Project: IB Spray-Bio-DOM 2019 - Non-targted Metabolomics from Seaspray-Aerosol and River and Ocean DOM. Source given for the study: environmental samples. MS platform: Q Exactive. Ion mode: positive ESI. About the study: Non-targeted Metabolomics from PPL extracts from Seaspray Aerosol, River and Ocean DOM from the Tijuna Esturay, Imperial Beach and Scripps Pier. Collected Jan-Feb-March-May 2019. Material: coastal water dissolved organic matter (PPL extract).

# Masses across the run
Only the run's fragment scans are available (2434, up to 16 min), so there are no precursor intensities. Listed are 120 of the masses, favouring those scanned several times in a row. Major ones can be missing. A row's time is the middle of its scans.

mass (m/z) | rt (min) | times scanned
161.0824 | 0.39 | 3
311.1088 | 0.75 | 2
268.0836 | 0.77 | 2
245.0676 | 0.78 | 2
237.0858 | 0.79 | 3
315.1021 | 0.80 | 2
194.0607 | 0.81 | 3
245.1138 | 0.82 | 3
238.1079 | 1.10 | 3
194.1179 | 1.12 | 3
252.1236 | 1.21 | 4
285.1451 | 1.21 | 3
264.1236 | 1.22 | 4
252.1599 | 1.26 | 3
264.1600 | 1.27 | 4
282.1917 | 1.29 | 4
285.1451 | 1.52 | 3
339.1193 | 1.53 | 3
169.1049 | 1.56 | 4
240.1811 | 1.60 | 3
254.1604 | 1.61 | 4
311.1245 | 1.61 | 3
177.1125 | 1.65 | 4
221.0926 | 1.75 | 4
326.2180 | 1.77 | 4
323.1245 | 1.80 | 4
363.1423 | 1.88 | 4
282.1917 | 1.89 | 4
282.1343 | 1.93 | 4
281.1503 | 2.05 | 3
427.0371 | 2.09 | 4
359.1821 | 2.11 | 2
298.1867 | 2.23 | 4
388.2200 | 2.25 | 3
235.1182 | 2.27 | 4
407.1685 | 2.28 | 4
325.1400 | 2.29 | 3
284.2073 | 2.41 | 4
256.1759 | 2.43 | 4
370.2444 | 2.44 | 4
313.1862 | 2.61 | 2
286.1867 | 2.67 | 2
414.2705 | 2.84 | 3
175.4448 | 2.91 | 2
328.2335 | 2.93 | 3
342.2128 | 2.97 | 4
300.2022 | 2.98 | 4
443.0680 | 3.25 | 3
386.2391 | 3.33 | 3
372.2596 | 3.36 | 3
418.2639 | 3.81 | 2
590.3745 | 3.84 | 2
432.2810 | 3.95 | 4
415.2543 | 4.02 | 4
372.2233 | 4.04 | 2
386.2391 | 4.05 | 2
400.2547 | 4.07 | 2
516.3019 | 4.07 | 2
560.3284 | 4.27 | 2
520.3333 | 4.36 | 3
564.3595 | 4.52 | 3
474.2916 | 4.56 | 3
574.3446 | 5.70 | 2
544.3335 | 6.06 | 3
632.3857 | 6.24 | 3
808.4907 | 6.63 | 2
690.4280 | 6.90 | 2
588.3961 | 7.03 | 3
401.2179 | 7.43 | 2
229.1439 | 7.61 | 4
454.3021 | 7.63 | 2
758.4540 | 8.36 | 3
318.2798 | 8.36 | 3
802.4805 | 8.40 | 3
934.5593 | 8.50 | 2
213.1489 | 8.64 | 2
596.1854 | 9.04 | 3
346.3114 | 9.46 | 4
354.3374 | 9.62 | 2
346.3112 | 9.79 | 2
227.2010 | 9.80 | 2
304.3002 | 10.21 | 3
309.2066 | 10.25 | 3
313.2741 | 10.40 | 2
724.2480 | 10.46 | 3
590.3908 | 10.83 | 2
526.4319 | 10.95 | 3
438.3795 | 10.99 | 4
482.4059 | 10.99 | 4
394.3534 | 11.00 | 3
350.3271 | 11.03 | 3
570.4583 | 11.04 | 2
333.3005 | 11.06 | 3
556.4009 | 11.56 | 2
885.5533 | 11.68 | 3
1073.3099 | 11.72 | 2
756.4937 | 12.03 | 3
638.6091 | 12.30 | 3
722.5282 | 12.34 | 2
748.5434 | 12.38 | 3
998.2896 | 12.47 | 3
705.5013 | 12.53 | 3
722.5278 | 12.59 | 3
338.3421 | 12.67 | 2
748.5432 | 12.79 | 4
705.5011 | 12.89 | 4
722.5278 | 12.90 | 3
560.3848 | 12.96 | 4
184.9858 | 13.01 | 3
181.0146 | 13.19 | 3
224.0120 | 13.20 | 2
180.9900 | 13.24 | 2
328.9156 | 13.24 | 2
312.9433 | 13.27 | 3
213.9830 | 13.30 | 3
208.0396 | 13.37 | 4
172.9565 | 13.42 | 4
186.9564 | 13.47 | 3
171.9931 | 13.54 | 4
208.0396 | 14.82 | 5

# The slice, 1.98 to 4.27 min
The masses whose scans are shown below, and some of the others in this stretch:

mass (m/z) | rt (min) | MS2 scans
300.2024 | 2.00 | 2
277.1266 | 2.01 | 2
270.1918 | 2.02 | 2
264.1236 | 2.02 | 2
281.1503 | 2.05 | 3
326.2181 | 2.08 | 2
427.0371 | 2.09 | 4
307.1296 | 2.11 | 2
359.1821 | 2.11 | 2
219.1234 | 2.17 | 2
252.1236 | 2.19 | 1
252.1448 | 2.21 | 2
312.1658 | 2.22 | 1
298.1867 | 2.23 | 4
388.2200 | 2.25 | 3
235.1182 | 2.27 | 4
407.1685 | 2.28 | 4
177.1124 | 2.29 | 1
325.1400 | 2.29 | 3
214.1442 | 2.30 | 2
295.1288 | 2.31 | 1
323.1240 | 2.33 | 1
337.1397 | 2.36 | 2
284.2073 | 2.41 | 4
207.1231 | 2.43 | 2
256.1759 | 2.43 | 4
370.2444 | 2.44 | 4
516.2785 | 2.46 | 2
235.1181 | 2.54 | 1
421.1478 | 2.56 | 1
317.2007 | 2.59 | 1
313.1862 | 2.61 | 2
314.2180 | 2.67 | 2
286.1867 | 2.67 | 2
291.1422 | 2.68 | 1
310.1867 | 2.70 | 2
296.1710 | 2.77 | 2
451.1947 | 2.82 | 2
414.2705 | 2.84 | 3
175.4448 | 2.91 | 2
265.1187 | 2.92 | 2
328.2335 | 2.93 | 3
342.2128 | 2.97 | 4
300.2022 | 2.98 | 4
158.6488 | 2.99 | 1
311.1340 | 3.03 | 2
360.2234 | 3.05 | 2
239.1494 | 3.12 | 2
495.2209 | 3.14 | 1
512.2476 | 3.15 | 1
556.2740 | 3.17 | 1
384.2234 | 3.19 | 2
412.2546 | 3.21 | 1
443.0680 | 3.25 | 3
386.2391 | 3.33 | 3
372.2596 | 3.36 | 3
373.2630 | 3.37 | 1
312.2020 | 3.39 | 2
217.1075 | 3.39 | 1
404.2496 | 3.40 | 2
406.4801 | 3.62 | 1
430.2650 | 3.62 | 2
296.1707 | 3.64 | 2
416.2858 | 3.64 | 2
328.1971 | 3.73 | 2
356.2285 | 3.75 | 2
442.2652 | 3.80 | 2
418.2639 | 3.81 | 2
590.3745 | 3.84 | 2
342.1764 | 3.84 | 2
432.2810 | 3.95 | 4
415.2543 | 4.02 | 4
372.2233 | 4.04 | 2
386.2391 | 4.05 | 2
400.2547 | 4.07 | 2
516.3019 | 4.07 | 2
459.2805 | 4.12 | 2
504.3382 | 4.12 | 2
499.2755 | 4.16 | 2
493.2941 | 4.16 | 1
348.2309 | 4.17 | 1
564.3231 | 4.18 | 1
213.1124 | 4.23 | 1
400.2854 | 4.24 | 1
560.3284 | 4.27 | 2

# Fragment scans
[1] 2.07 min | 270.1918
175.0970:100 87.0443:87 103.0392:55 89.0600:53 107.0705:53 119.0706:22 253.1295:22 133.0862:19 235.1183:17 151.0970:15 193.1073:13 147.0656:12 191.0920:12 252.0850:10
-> Likely formula C11H24O6 ([M+NH4]+, ion C11H28NO6+).
Annotated peaks: 193.1073 C8H17O5+ | 175.0970 C8H15O4+ | 151.0970 C6H15O4+ (C5H13NO2 lost) | 147.0656 C6H11O4+ | 119.0706 C5H11O3+ | 107.0705 C4H11O3+ (C7H17NO3 lost) | 103.0392 C4H7O3+ | 89.0600 C4H9O2+ | 87.0443 C4H7O2+

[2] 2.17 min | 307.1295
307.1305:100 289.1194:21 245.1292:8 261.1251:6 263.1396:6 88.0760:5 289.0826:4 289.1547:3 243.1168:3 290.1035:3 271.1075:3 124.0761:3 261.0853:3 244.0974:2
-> Ion formula C15H19N2O5+; adduct and structure open.
Annotated peaks: 307.1305 C15H19N2O5+ (precursor) | 290.1035 C15H16NO5+ (NH3 lost) | 289.1194 C15H17N2O4+ (H2O lost) | 271.1075 C15H15N2O3+ (2 H2O lost) | 263.1396 C14H19N2O3+ (CO2 lost) | 245.1292 C14H17N2O2+ (CH2O3 lost) | 244.0974 C14H14NO3+ (CH5NO2 lost) | 124.0761 C7H10NO+ (C8H9NO4 lost) | 88.0760 C4H10NO+

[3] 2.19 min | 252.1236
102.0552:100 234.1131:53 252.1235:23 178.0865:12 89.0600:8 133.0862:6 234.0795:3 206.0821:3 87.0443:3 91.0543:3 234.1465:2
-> Ion formula C13H18NO4+; adduct and structure open.
Annotated peaks: 252.1235 C13H18NO4+ (precursor) | 234.1131 C13H16NO3+ (H2O lost) | 178.0865 C10H12NO2+ (C3H6O2 lost) | 102.0552 C4H8NO2+ (C9H10O2 lost) | 89.0600 C4H9O2+ (C9H9NO2 lost)

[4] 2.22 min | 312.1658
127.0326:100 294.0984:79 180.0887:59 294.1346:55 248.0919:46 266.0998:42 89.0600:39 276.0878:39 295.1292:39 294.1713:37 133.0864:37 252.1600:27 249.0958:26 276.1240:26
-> Ion formula probably C12H26NO8+. A better scan would help confirm this.

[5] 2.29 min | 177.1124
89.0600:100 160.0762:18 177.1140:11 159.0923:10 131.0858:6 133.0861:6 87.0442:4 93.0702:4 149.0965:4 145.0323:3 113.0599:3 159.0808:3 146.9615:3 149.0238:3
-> Ion formula C8H17O4+; adduct and structure open.
Annotated peaks: 177.1140 C8H17O4+ (precursor) | 89.0600 C4H9O2+ (C4H8O2 lost)

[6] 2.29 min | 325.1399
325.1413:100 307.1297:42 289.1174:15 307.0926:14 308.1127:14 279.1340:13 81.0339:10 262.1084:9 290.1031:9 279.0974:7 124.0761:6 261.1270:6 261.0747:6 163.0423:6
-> Ion formula C15H21N2O6+; adduct and structure open.
Annotated peaks: 325.1413 C15H21N2O6+ (precursor) | 308.1127 C15H18NO6+ (NH3 lost) | 307.1297 C15H19N2O5+ (H2O lost) | 290.1031 C15H16NO5+ (H2O + NH3 lost) | 279.1340 C14H19N2O4+ (CH2O2 lost) | 279.0974 C13H15N2O5+ (C2H6O lost) | 262.1084 C14H16NO4+ (CH5NO2 lost) | 124.0761 C7H10NO+ | 81.0339 C5H5O+

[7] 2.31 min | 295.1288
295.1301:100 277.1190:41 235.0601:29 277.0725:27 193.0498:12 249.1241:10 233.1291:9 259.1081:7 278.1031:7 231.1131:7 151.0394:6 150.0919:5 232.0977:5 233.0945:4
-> Ion formula C14H19N2O5+; adduct and structure open.
Annotated peaks: 295.1301 C14H19N2O5+ (precursor) | 278.1031 C14H16NO5+ (NH3 lost) | 277.1190 C14H17N2O4+ (H2O lost) | 259.1081 C14H15N2O3+ (2 H2O lost) | 249.1241 C13H17N2O3+ (CH2O2 lost) | 235.0601 C12H11O5+ (C2H8N2 lost) | 233.1291 C13H17N2O2+ (CH2O3 lost) | 232.0977 C13H14NO3+ (CH5NO2 lost) | 231.1131 C13H15N2O2+ (CH2O2 + H2O lost) | 193.0498 C10H9O4+ (C4H10N2O lost) | 151.0394 C8H7O3+ (C6H12N2O2 lost) | 150.0919 C9H12NO+ (C5H7NO4 lost)

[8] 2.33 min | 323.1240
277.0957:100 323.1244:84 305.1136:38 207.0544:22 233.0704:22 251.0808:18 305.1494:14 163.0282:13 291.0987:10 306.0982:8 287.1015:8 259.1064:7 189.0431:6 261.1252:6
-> Ion formula C15H19N2O6+; adduct and structure open.
Annotated peaks: 323.1244 C15H19N2O6+ (precursor) | 306.0982 C15H16NO6+ (NH3 lost) | 305.1136 C15H17N2O5+ (H2O lost) | 291.0987 C14H15N2O5+ (CH4O lost) | 277.0957 C14H15NO5+•

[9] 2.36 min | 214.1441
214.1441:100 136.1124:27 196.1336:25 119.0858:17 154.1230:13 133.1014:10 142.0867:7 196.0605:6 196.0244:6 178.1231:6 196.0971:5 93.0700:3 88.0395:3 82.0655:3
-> Ion formula C11H20NO3+; adduct and structure open.
Annotated peaks: 214.1441 C11H20NO3+ (precursor) | 196.1336 C11H18NO2+ (H2O lost) | 178.1231 C11H16NO+ (2 H2O lost) | 154.1230 C9H16NO+ (C2H4O2 lost) | 142.0867 C7H12NO2+ (C4H8O lost) | 136.1124 C9H14N+ (C2H6O3 lost) | 119.0858 C9H11+ | 93.0700 C7H9+ (C4H11NO3 lost) | 88.0395 C3H6NO2+ (C8H14O lost) | 82.0655 C5H8N+ (C6H12O3 lost)

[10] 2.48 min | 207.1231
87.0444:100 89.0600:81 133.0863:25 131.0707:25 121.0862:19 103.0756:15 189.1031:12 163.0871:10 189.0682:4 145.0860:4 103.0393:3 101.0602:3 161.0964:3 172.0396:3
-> Likely formula C9H18O5 ([M+H]+, ion C9H19O5+).
Annotated peaks: 131.0707 C6H11O3+ (C3H8O2 lost) | 121.0862 C5H13O3+ (C4H6O2 lost) | 103.0756 C5H11O2+ (C4H8O3 lost) | 89.0600 C4H9O2+ (C5H10O3 lost) | 87.0444 C4H7O2+ (C5H12O3 lost)
Ranked candidates for C9H18O5 [M+H]+: methyl 3-[2-(2-methoxyethoxy)ethoxy]propanoate, COCCOCCOCCC(=O)OC (14%) | none of these (86%)

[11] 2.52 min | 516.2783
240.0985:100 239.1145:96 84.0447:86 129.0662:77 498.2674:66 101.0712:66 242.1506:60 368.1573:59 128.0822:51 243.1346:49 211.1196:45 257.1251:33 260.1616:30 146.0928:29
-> Likely formula C21H37N7O8 ([M+H]+, ion C21H38N7O8+). Class: Polypeptides.
Annotated peaks: 498.2674 C21H36N7O7+ (H2O lost) | 368.1573 C15H22N5O6+ (C6H16N2O2 lost) | 257.1251 C10H17N4O4+ | 243.1346 C11H19N2O4+ | 242.1506 C11H20N3O3+ | 240.0985 C10H14N3O4+ | 239.1145 C10H15N4O3+ | 211.1196 C9H15N4O2+ | 146.0928 C5H12N3O2+ | 129.0662 C5H9N2O2+ | 128.0822 C5H10N3O+ | 101.0712 C4H9N2O+ | 84.0447 C4H6NO+
Ranked candidates for C21H37N7O8 [M+H]+: CC(C)CC(NC(=O)C(CCC(N)=O)NC(=O)C(CCC(N)=O)NC(=O)C(N)CCC(N)=O)C(=O)O (in silico) (7%) | CCC(C)C(NC(=O)C(CCC(N)=O)NC(=O)C(CCC(N)=O)NC(=O)C(N)CCC(N)=O)C(=O)O (in silico) (5%) | none of these (88%)

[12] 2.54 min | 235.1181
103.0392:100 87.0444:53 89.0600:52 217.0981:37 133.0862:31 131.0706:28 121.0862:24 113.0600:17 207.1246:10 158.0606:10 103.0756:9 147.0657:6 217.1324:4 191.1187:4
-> Ion formula C10H19O6+; adduct and structure open.
Annotated peaks: 147.0657 C6H11O4+ (C4H8O2 lost) | 131.0706 C6H11O3+ (C4H8O3 lost) | 121.0862 C5H13O3+ (C5H6O3 lost) | 113.0600 C6H9O2+ (C4H10O4 lost) | 103.0756 C5H11O2+ (C5H8O4 lost) | 103.0392 C4H7O3+ (C6H12O3 lost) | 89.0600 C4H9O2+ (C6H10O4 lost) | 87.0444 C4H7O2+ (C6H12O4 lost)
Ranked candidates: O=C1COCCOCCOCCOCCO1 as [M+H]+ (in silico) (12%) | O=C(CO)OCCOCCOCCOCCO as [M+H-H2O]+ (5%) | none of these (83%)

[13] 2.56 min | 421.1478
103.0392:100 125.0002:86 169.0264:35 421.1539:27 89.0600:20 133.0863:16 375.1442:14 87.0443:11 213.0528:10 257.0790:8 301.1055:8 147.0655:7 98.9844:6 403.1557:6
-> Likely formula C14H29O12P ([M+H]+, ion C14H30O12P+). Class: Organic phosphoric acids and derivatives.
Annotated peaks: 301.1055 C10H22O8P+ (C4H8O4 lost) | 257.0790 C8H18O7P+ (C6H12O5 lost) | 213.0528 C6H14O6P+ | 169.0264 C4H10O5P+ | 147.0655 C6H11O4+ | 125.0002 C2H6O4P+ | 103.0392 C4H7O3+ | 98.9844 H4O4P+ | 89.0600 C4H9O2+ | 87.0443 C4H7O2+
Ranked candidates for C14H29O12P [M+H]+: O=C(O)COCCOCCOCCOCCOCCOCCOP(=O)(O)O (in silico) (19%) | none of these (81%)

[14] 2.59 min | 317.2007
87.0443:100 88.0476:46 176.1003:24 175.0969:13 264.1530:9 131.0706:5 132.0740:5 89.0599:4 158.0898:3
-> Fragments with one fitting formula: 87.0443 C4H7O2+. Formula: undetermined. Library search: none.

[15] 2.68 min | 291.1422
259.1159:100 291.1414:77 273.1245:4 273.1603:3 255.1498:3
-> Likely formula C11H24O7 ([M+Na]+, ion C11H24NaO7+). Another ion of the same compound would help confirm this.
Annotated peaks: 291.1414 C11H24NaO7+ (precursor) | 259.1159 C10H20NaO6+ (CH4O lost)

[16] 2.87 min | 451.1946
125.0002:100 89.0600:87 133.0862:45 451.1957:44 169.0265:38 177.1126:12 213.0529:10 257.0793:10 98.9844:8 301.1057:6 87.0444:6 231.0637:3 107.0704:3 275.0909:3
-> Likely formula C16H35O12P ([M+H]+, ion C16H36O12P+).
Annotated peaks: 451.1957 C16H36O12P+ (precursor) | 301.1057 C10H22O8P+ (C6H14O4 lost) | 257.0793 C8H18O7P+ (C8H18O5 lost) | 213.0529 C6H14O6P+ | 177.1126 C8H17O4+ | 169.0265 C4H10O5P+ | 125.0002 C2H6O4P+ | 98.9844 H4O4P+ | 89.0600 C4H9O2+ | 87.0444 C4H7O2+
Ranked candidates for C16H35O12P [M+H]+: O=P(O)(O)OCCOCCOCCOCCOCCOCCOCCOCCO (in silico) (10%) | O=P(O)(OCCOCCOCCOCCO)OCCOCCOCCOCCO (in silico) (6%) | none of these (84%)

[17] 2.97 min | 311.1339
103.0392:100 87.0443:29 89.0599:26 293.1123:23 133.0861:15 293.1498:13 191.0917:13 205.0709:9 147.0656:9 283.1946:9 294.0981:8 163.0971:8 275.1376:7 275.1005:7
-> Likely formula C12H22O9 ([M+H]+, ion C12H23O9+).
Annotated peaks: 205.0709 C8H13O6+ (C4H10O3 lost) | 191.0917 C8H15O5+ (C4H8O4 lost) | 163.0971 C7H15O4+ (C5H8O5 lost) | 147.0656 C6H11O4+ (C6H12O5 lost) | 103.0392 C4H7O3+ | 89.0599 C4H9O2+ | 87.0443 C4H7O2+

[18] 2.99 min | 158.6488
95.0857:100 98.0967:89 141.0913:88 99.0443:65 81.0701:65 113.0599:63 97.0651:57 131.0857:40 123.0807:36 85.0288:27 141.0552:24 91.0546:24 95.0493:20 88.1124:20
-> Formula: undetermined. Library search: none.

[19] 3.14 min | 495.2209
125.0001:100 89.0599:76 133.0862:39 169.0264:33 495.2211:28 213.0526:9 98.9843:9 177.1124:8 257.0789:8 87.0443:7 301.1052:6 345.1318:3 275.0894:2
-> Likely formula C18H39O13P ([M+H]+, ion C18H40O13P+).
Annotated peaks: 495.2211 C18H40O13P+ (precursor) | 301.1052 C10H22O8P+ (C8H18O5 lost) | 257.0789 C8H18O7P+ | 213.0526 C6H14O6P+ | 177.1124 C8H17O4+ | 169.0264 C4H10O5P+ | 125.0001 C2H6O4P+ | 98.9843 H4O4P+ | 89.0599 C4H9O2+ | 87.0443 C4H7O2+
Ranked candidates for C18H39O13P [M+H]+: O=P(O)(O)OCCOCCOCCOCCOCCOCCOCCOCCOCCO (in silico) (19%) | tris[2-[2-(2-hydroxyethoxy)ethoxy]ethyl] phosphate, O=P(OCCOCCOCCO)(OCCOCCOCCO)OCCOCCOCCO (5%) | none of these (76%)

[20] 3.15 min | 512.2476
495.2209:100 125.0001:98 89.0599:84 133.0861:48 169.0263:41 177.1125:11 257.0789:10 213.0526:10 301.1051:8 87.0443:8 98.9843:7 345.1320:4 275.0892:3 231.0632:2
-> Appears at about the same time as scan 19, and together they fit one molecule, C18H39O13P, as [M+H]+ there and [M+NH4]+ here. So this ion is probably C18H43NO13P+.
Annotated peaks: 495.2209 C18H40O13P+ (NH3 lost) | 257.0789 C8H18O7P+ | 213.0526 C6H14O6P+ | 177.1125 C8H17O4+ | 169.0263 C4H10O5P+ | 125.0001 C2H6O4P+ | 98.9843 H4O4P+ | 89.0599 C4H9O2+ | 87.0443 C4H7O2+
Ranked candidates for C18H39O13P [M+NH4]+: O=P(O)(O)OCCOCCOCCOCCOCCOCCOCCOCCOCCO (in silico) (22%) | none of these (78%)

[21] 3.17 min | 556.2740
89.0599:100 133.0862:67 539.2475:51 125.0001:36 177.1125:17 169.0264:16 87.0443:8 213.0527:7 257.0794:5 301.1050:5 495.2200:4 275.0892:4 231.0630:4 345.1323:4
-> Likely formula C20H43O14P ([M+NH4]+, ion C20H47NO14P+).
Annotated peaks: 539.2475 C20H44O14P+ (NH3 lost) | 301.1050 C10H22O8P+ | 257.0794 C8H18O7P+ | 213.0527 C6H14O6P+ | 177.1125 C8H17O4+ | 169.0264 C4H10O5P+ | 125.0001 C2H6O4P+ | 89.0599 C4H9O2+ | 87.0443 C4H7O2+
Ranked candidates for C20H43O14P [M+NH4]+: O=P(O)(O)OCCOCCOCCOCCOCCOCCOCCOCCOCCOCCO (in silico) (14%) | O=P(O)(OCCOCCOCCOCCOCCO)OCCOCCOCCOCCOCCO (in silico) (5%) | none of these (81%)

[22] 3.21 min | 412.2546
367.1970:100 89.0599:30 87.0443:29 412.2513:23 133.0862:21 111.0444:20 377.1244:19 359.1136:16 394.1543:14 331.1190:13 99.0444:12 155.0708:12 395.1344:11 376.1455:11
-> Ion formula probably C18H38NO9+. Another ion of the same compound would help confirm this.
Annotated peaks: 412.2513 C18H38NO9+ (precursor) | 367.1970 C16H31O9+ (C2H7N lost) | 155.0708 C8H11O3+ | 111.0444 C6H7O2+ | 99.0444 C5H7O2+ | 89.0599 C4H9O2+ | 87.0443 C4H7O2+

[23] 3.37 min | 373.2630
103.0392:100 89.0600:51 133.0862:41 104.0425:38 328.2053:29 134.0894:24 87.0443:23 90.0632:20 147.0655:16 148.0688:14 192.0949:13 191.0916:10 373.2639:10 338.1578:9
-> Likely formula C16H34O8 ([M+NH4]+, ion C16H38NO8+). What was isolated is the M+1 isotope of that ion.

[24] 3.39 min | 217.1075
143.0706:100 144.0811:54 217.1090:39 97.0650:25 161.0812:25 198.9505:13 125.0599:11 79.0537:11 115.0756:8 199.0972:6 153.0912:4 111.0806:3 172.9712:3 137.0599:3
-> Ion formula probably C10H17O5+.
Annotated peaks: 217.1090 C10H17O5+ (precursor) | 199.0972 C10H15O4+ (H2O lost) | 161.0812 C7H13O4+ (C3H4O lost) | 143.0706 C7H11O3+ (C3H6O2 lost) | 125.0599 C7H9O2+ (C3H8O3 lost) | 115.0756 C6H11O2+ (C4H6O3 lost) | 97.0650 C6H9O+ (C4H8O4 lost) | 79.0537 C6H7+ (C4H10O5 lost)

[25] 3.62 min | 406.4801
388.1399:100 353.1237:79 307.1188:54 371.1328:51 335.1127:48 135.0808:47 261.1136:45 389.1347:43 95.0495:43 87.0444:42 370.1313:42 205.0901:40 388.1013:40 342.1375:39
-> Fragments with one fitting formula: 135.0808 C9H11O+, 95.0495 C6H7O+, 87.0444 C4H7O2+. Formula: undetermined. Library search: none.

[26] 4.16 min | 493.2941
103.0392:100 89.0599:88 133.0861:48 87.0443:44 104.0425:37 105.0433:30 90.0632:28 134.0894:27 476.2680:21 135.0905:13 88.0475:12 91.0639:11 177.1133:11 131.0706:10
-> Neutral losses: NH3 to 476.2680. Fragments with one fitting formula: 131.0706 C6H11O3+, 103.0392 C4H7O3+, 89.0599 C4H9O2+, 87.0443 C4H7O2+. Possible markers: 89.0599 (polyethylene glycol unit). Formula: undetermined. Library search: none.

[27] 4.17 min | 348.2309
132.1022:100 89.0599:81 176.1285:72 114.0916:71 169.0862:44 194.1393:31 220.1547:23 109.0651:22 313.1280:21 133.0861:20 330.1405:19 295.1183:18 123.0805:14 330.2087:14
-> Fragments with one fitting formula: 132.1022 C6H14NO2+, 123.0805 C8H11O+, 114.0916 C6H12NO+, 109.0651 C7H9O+, 89.0599 C4H9O2+. Possible markers: 89.0599 (polyethylene glycol unit). Formula: undetermined. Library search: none.

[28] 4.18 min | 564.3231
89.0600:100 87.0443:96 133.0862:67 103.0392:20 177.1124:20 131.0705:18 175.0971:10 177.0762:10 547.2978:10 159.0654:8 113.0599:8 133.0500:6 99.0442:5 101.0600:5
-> Likely formula C23H46O14 ([M+NH4]+, ion C23H50NO14+). A better scan would help confirm this.
Annotated peaks: 547.2978 C23H47O14+ (NH3 lost) | 177.1124 C8H17O4+ | 177.0762 C7H13O5+ | 175.0971 C8H15O4+ | 159.0654 C7H11O4+ | 133.0500 C5H9O4+ | 131.0705 C6H11O3+ | 113.0599 C6H9O2+ | 103.0392 C4H7O3+ | 101.0600 C5H9O2+ | 99.0442 C5H7O2+ | 89.0600 C4H9O2+ | 87.0443 C4H7O2+

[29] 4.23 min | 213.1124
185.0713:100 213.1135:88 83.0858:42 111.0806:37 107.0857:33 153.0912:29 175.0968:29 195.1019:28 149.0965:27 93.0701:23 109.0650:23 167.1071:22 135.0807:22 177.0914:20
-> Likely formula C11H16O4 ([M+H]+, ion C11H17O4+).
Annotated peaks: 213.1135 C11H17O4+ (precursor) | 195.1019 C11H15O3+ (H2O lost) | 177.0914 C11H13O2+ (2 H2O lost) | 175.0968 C8H15O4+ (C3H2 lost) | 167.1071 C10H15O2+ (CH2O2 lost) | 153.0912 C9H13O2+ (C2H4O2 lost) | 149.0965 C10H13O+ (CH2O2 + H2O lost) | 135.0807 C9H11O+ (C2H6O3 lost) | 111.0806 C7H11O+ (C4H6O3 lost) | 109.0650 C7H9O+ (C4H8O3 lost) | 107.0857 C8H11+ (C3H6O4 lost) | 93.0701 C7H9+ (C4H8O4 lost) | 83.0858 C6H11+ (C5H6O4 lost)
Ranked candidates for C11H16O4 [M+H]+: 8-oxo-8-prop-2-ynoxyoctanoic acid, C#CCOC(=O)CCCCCCC(=O)O (18%) | none of these (82%)

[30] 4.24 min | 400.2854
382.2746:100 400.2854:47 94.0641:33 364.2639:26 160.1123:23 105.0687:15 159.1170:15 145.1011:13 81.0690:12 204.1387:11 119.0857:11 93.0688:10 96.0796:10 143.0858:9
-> Likely formula C25H37NO3 ([M+H]+, ion C25H38NO3+).
Annotated peaks: 400.2854 C25H38NO3+ (precursor) | 382.2746 C25H36NO2+ (H2O lost) | 364.2639 C25H34NO+ (2 H2O lost) | 204.1387 C13H18NO+ (C12H20O2 lost) | 160.1123 C11H14N+ | 159.1170 C12H15+ | 145.1011 C11H13+ | 143.0858 C11H11+ | 119.0857 C9H11+

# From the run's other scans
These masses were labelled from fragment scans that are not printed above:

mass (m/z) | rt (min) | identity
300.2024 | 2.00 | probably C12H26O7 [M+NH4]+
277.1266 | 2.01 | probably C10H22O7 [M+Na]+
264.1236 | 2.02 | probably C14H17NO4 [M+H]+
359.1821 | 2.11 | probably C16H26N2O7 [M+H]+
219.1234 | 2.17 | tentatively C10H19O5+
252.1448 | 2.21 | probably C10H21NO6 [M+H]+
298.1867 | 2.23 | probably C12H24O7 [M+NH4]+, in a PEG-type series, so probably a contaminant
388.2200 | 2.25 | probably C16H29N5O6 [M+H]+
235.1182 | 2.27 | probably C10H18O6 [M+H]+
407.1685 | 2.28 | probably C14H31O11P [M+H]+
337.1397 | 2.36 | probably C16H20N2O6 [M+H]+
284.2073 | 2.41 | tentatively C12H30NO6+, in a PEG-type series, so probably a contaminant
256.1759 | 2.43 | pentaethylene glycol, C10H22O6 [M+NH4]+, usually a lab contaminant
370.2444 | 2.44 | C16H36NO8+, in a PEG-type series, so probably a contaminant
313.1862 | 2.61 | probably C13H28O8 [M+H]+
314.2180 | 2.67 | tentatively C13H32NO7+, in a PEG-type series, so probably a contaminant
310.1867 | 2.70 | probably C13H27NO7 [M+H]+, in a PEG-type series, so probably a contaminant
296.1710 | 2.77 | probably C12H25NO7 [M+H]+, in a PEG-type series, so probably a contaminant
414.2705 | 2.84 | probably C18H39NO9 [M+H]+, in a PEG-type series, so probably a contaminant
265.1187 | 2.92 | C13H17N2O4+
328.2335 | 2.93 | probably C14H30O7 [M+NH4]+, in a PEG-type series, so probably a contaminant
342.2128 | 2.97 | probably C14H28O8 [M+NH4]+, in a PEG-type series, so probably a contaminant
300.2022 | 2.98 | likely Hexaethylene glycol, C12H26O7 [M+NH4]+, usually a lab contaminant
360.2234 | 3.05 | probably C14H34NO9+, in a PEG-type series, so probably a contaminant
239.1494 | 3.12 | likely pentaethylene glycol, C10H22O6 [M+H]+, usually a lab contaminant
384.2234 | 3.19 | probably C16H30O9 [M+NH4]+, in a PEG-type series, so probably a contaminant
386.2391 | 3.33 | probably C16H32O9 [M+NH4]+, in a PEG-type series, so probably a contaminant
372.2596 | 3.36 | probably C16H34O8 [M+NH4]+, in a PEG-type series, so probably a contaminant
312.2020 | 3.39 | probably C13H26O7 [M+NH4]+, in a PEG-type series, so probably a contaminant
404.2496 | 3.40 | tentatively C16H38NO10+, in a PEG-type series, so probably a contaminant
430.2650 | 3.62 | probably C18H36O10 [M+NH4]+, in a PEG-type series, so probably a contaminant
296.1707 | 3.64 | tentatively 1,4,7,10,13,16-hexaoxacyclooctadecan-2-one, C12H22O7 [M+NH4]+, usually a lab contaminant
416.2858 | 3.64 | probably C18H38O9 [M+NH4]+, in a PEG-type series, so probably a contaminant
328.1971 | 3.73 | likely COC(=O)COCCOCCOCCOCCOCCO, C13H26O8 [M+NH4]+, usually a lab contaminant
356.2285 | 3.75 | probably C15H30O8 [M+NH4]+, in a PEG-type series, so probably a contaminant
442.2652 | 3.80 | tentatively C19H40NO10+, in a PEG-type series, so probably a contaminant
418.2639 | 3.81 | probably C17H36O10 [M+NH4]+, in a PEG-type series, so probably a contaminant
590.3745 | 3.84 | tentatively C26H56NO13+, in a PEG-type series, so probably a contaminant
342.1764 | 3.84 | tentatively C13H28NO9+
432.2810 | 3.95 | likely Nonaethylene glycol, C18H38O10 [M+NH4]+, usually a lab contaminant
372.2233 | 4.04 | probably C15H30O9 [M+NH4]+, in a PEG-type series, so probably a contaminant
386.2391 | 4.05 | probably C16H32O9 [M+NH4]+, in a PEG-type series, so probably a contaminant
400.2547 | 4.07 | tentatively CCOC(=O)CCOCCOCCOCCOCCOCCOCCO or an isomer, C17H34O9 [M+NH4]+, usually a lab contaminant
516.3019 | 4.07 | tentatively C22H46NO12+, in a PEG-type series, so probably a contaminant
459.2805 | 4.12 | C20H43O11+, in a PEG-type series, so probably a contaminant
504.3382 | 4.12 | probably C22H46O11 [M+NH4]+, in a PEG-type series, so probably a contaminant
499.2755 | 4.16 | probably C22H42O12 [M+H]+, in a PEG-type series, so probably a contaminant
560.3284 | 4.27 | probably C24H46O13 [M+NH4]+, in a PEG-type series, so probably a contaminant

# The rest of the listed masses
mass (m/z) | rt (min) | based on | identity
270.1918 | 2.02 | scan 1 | probably C11H24O6 [M+NH4]+
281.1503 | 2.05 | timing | probably [M+NH4]+ of the molecule that gives 264.1236 (C14H17NO4)
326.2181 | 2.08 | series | likely a PEG-type polymer or detergent, in a series with steps of C2H4O
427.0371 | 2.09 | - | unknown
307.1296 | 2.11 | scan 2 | C15H19N2O5+
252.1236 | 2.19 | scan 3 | C13H18NO4+
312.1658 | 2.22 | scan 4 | tentatively C12H26NO8+
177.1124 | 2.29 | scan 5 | C8H17O4+
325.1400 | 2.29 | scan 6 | C15H21N2O6+
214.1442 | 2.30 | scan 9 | C11H20NO3+
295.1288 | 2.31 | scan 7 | C14H19N2O5+
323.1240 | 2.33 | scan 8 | C15H19N2O6+
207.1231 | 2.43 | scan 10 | probably C9H18O5 [M+H]+
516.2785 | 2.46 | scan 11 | probably C21H37N7O8 [M+H]+
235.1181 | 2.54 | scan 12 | C10H19O6+
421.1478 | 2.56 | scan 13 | probably C14H29O12P [M+H]+
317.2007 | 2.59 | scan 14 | unknown
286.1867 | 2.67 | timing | probably [M+NH4]+ of the molecule that gives 291.1422 (C11H24O7)
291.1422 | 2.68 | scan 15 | probably C11H24O7 [M+Na]+
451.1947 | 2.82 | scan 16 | probably C16H35O12P [M+H]+
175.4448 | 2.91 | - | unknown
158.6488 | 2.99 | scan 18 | unknown
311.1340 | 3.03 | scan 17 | probably C12H22O9 [M+H]+
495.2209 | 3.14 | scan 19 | probably C18H39O13P [M+H]+
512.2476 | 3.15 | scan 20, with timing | probably [M+NH4]+ of the molecule that gives 495.2209 (C18H39O13P)
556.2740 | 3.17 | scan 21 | probably C20H43O14P [M+NH4]+
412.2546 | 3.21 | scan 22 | tentatively C18H38NO9+
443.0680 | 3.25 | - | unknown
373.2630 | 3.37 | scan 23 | perhaps an isotope peak of C16H38NO8+
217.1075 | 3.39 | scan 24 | tentatively C10H17O5+
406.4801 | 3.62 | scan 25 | unknown
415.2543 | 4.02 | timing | probably [M+H]+ of the molecule that gives 432.2810 (likely Nonaethylene glycol), usually a lab contaminant
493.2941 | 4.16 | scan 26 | unknown
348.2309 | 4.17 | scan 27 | unknown
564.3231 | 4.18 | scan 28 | probably C23H46O14 [M+NH4]+, in a PEG-type series, so probably a contaminant
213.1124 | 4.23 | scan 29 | probably C11H16O4 [M+H]+
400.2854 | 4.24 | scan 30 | probably C25H37NO3 [M+H]+

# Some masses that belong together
- At 2.02 min, 2 masses probably come from one molecule, C14H17NO4: 264.1236 [M+H]+ and 281.1503 [M+NH4]+.
- At 2.68 min, 2 masses probably come from one molecule, C11H24O7: 291.1422 [M+Na]+ and 286.1867 [M+NH4]+.
- At 3.14 min, 2 masses probably come from one molecule, C18H39O13P: 495.2209 [M+H]+ and 512.2476 [M+NH4]+.
- At 3.95 min, 2 masses probably come from one molecule, likely Nonaethylene glycol (C18H38O10), usually a lab contaminant: 432.2810 [M+NH4]+ and 415.2543 [M+H]+.